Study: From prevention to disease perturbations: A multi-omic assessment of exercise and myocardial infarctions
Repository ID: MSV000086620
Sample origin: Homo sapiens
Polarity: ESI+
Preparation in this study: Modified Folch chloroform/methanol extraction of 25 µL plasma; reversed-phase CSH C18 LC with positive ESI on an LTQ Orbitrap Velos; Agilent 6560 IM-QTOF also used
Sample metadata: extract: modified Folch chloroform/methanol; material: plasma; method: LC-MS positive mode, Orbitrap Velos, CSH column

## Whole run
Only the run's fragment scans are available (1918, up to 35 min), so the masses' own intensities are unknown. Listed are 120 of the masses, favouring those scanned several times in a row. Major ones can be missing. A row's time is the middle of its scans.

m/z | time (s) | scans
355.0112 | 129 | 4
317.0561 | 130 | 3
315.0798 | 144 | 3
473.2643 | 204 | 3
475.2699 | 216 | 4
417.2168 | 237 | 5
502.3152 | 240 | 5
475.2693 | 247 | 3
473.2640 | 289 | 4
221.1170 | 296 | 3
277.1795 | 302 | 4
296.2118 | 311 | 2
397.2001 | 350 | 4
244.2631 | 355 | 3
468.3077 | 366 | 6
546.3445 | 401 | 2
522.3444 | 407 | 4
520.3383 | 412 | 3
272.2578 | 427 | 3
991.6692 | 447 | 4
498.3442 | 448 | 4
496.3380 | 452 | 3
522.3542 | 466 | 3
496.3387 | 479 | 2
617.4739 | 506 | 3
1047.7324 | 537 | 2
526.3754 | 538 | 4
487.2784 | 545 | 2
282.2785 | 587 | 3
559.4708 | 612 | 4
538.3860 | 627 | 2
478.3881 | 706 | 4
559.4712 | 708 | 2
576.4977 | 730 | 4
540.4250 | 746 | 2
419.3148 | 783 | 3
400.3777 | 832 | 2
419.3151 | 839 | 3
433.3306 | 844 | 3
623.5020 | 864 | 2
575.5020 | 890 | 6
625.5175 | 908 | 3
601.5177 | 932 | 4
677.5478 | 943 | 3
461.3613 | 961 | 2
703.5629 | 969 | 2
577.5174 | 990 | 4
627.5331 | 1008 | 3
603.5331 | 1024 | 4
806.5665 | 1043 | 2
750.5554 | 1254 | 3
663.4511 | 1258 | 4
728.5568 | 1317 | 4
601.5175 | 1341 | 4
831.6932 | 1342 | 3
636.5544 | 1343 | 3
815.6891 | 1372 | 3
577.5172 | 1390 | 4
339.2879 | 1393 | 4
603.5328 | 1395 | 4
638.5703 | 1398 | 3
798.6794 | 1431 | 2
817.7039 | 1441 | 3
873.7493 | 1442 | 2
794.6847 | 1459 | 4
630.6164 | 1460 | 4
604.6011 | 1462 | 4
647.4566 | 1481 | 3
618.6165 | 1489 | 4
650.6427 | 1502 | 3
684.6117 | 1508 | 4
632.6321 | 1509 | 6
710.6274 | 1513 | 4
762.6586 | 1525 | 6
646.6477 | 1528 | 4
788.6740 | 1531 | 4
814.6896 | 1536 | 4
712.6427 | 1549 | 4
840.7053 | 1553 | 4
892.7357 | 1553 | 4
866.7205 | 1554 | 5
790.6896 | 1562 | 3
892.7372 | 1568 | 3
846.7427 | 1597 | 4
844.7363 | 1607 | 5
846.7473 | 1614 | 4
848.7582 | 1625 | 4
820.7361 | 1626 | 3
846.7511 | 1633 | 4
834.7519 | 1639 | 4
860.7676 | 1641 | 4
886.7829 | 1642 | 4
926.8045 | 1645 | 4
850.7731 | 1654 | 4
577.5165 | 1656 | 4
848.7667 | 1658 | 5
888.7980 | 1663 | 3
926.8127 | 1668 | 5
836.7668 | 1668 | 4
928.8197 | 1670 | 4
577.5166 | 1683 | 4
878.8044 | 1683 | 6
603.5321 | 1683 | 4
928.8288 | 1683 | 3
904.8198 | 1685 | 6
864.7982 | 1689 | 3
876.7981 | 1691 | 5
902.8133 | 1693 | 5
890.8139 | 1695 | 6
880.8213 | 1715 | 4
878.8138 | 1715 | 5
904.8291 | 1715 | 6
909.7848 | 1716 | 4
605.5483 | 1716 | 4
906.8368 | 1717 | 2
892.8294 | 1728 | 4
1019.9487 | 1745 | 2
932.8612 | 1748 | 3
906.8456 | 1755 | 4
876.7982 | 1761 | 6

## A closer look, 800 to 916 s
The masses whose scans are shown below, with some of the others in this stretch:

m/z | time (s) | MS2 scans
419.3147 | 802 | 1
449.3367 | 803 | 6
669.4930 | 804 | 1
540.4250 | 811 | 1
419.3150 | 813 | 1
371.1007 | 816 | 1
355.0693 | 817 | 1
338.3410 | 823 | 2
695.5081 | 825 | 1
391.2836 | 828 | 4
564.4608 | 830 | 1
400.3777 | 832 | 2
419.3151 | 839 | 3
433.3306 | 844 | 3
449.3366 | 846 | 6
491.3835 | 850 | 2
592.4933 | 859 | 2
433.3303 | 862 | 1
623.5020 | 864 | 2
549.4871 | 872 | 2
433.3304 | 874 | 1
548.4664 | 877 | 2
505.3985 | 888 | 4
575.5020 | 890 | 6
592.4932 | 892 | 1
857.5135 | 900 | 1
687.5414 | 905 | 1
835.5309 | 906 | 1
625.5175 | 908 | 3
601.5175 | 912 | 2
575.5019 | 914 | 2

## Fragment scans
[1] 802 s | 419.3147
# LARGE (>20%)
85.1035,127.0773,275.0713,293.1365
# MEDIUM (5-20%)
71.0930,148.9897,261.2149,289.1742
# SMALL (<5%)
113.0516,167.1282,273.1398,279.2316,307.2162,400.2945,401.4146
The ion is C26H43O4+. This scan alone may not settle the call. Some main peaks are unassigned, so the spectrum may be mixed.

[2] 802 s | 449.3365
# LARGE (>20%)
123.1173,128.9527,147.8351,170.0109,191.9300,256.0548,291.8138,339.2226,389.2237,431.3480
Best ion formula, uncertain: C26H45N2O4+. This scan alone may not settle the call.

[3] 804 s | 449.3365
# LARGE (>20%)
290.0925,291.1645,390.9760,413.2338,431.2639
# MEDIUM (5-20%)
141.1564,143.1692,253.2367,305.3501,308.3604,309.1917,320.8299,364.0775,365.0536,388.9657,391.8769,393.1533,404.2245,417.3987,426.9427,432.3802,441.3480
Best ion formula, uncertain: C26H45N2O4+. This scan alone may not settle the call. Some main peaks are unassigned, so the spectrum may be mixed.

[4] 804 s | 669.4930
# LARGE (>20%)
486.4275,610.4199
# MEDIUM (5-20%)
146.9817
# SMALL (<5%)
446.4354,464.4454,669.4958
Tentatively the lipid SM 30:1;O2 (C35H71N2O6P, [M+Na]+). Confidence 0.54.
Peak assignments:
- 146.9817: C2H5NaO4P+
- 486.4275: C30H57NNaO2+ (C5H14NO4P lost)
- 610.4199: C32H62NNaO6P+ (C3H9N lost)
- 669.4958: precursor

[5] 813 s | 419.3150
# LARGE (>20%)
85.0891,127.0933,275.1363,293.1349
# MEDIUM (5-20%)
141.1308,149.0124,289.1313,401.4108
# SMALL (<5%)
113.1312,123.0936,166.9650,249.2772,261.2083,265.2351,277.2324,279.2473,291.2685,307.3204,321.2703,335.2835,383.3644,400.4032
Best ion formula, uncertain: C26H43O4+. This scan alone may not settle the call. Some main peaks are unassigned, so the spectrum may be mixed.

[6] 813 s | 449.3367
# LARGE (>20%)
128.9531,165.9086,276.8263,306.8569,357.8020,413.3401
Best ion formula, uncertain: C26H45N2O4+. This scan alone may not settle the call.

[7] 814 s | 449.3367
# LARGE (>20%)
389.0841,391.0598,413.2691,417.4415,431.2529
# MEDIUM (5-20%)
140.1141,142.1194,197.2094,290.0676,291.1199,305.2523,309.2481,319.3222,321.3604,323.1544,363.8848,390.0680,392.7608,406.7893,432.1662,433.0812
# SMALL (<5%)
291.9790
Best ion formula, uncertain: C26H45N2O4+. This scan alone may not settle the call. Some main peaks are unassigned, so the spectrum may be mixed.

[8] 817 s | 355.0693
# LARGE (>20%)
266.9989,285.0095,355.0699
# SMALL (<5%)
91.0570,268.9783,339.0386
Reads as siloxane background ion. Confidence 0.95.

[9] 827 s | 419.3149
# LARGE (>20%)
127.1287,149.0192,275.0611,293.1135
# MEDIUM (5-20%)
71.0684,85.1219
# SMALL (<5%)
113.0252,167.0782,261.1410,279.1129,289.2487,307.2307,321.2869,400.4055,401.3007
The ion is C26H43O4+. This scan alone may not settle the call. Some main peaks are unassigned, so the spectrum may be mixed.

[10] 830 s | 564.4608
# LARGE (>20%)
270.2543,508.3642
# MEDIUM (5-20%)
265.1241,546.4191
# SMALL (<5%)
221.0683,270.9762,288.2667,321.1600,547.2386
Formula candidates: C34H62NO5+ 0.51.

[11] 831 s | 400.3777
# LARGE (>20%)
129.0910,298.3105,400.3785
Best ion formula, uncertain: C24H50NO3+. Confidence 0.74.
Peak assignments:
- 129.0910: C7H13O2+
- 298.3105: C19H40NO+ (C5H10O2 lost)
- 400.3785: precursor

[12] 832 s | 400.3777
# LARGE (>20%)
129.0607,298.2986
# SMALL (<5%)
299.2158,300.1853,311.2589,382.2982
Best ion formula, uncertain: C24H50NO3+. Some main peaks are unassigned, so the spectrum may be mixed.

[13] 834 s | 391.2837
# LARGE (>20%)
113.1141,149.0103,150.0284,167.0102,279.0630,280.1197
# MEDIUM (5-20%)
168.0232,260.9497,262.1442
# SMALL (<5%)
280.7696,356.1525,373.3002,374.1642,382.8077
Best ion formula, uncertain: C24H39O4+. This scan alone may not settle the call. Some main peaks are unassigned, so the spectrum may be mixed.

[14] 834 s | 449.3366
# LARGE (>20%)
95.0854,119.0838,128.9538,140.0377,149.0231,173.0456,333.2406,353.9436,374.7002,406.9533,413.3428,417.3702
Best ion formula, uncertain: C26H45N2O4+. This scan alone may not settle the call.

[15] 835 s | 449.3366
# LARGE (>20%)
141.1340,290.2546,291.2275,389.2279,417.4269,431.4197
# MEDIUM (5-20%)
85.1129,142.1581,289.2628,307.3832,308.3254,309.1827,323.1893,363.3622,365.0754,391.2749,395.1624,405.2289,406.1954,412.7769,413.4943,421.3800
Best ion formula, uncertain: C26H45N2O4+. This scan alone may not settle the call. Some main peaks are unassigned, so the spectrum may be mixed.

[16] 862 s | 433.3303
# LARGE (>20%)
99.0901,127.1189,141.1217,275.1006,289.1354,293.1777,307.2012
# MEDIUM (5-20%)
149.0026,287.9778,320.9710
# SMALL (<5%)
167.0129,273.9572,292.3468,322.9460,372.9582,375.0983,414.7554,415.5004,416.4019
Best ion formula, uncertain: C27H45O4+. This scan alone may not settle the call. Some main peaks are unassigned, so the spectrum may be mixed.

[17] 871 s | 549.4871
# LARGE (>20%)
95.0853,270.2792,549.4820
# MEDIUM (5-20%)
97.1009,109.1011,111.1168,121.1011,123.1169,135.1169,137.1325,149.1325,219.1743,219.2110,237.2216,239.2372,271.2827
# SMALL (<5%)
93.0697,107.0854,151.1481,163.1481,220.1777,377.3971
By mass alone: 163.1481 C12H19+, 151.1481 C11H19+, 149.1325 C11H17+, 137.1325 C10H17+, 135.1169 C10H15+, 123.1169 C9H15+, 121.1011 C9H13+, 111.1168 C8H15+, 109.1011 C8H13+, 107.0854 C8H11+, 97.1009 C7H13+, 95.0853 C7H11+, 93.0697 C7H9+.

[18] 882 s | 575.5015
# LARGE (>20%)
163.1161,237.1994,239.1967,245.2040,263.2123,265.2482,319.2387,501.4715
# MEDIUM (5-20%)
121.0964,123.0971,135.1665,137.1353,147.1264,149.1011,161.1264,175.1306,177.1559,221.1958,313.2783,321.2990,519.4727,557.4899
The ion is C37H67O4+. This scan alone may not settle the call. Some main peaks are unassigned, so the spectrum may be mixed.

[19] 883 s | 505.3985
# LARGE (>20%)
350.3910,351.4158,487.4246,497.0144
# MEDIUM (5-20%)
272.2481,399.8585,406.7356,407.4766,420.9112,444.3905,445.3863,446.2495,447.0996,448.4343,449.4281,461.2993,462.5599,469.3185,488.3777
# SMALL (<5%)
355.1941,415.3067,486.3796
Best ion formula, uncertain: C30H53N2O4+. This scan alone may not settle the call.

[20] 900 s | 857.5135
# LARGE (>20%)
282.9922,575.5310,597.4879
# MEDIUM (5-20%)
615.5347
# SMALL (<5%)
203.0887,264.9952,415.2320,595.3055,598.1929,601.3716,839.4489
Tentatively the lipid PI 34:2 (C43H79O13P, [M+Na]+). This scan alone may not settle the call. Confidence 0.69.
Peak assignments:
- 597.4879: C39H65O4+
- 615.5347: C40H71O4+

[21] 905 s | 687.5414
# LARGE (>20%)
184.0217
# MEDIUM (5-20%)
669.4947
The ion is C38H76N2O6P+. This scan alone may not settle the call. Some main peaks are unassigned, so the spectrum may be mixed.

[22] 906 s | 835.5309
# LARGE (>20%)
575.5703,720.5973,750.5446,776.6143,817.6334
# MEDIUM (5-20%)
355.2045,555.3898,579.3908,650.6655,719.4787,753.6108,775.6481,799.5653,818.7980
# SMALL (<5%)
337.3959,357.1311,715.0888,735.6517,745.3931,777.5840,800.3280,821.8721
Best ion formula, uncertain: C43H80O13P+. This scan alone may not settle the call.

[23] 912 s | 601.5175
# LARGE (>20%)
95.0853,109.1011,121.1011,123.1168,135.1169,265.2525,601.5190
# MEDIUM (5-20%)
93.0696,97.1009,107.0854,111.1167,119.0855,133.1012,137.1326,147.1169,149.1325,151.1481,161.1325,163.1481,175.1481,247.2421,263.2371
C39H69O4+; most likely C39H70O5 as [M+H-H2O]+. No structure assigned. Confidence 0.84.
Peak assignments:
- 93.0696: C7H9+
- 95.0853: C7H11+
- 97.1009: C7H13+
- 107.0854: C8H11+
- 109.1011: C8H13+
- 111.1167: C8H15+
- 119.0855: C9H11+
- 121.1011: C9H13+
- 123.1168: C9H15+
- 133.1012: C10H13+
- 135.1169: C10H15+
- 137.1326: C10H17+
- 147.1169: C11H15+
- 149.1325: C11H17+
- 151.1481: C11H19+
- 161.1325: C12H17+
- 163.1481: C12H19+
- 175.1481: C13H19+
- 247.2421: C18H31+
- 263.2371: C18H31O+
- 265.2525: C18H33O+
- 601.5190: precursor

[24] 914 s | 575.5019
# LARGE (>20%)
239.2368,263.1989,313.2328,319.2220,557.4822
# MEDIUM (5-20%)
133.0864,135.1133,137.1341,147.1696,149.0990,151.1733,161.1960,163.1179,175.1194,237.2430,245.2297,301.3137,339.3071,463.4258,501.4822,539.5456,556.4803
By mass alone: 135.1133 C5H15N2O2+, 133.0864 C6H13O3+.

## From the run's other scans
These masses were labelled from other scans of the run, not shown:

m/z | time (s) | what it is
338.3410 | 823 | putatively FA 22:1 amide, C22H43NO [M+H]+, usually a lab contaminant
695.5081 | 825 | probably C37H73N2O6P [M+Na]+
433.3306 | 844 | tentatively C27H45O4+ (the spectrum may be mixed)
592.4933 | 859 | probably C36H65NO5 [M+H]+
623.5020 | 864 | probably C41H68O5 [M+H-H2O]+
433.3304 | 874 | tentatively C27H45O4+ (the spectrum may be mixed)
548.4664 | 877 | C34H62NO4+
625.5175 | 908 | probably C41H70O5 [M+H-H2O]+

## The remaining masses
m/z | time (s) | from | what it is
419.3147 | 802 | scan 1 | probably C26H43O4+ (the spectrum may be mixed)
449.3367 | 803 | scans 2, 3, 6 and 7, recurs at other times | tentatively C26H45N2O4+ (perhaps background, or a peak's tail)
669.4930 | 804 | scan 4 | tentatively SM 30:1;O2, C35H71N2O6P [M+Na]+
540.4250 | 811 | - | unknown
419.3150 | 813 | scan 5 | tentatively C26H43O4+ (the spectrum may be mixed)
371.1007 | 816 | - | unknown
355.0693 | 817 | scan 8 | probably a siloxane background ion
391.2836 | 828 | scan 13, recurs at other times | tentatively C24H39O4+ (the spectrum may be mixed) (perhaps background, or a peak's tail)
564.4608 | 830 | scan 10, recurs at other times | unknown (perhaps background, or a peak's tail)
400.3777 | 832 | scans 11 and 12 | tentatively C24H50NO3+
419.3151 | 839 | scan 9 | probably C26H43O4+ (the spectrum may be mixed)
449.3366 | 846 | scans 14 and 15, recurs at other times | tentatively C26H45N2O4+ (perhaps background, or a peak's tail)
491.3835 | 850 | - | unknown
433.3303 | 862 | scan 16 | tentatively C27H45O4+ (the spectrum may be mixed)
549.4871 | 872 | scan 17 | unknown
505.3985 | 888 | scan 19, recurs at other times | tentatively C30H53N2O4+ (perhaps background, or a peak's tail)
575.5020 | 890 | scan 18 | probably C37H67O4+ (the spectrum may be mixed)
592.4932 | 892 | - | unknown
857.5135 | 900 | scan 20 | tentatively PI 34:2, C43H79O13P [M+Na]+
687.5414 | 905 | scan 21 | probably C38H76N2O6P+ (the spectrum may be mixed)
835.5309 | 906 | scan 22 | tentatively C43H80O13P+
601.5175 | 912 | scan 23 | probably C39H70O5 [M+H-H2O]+
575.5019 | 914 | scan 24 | unknown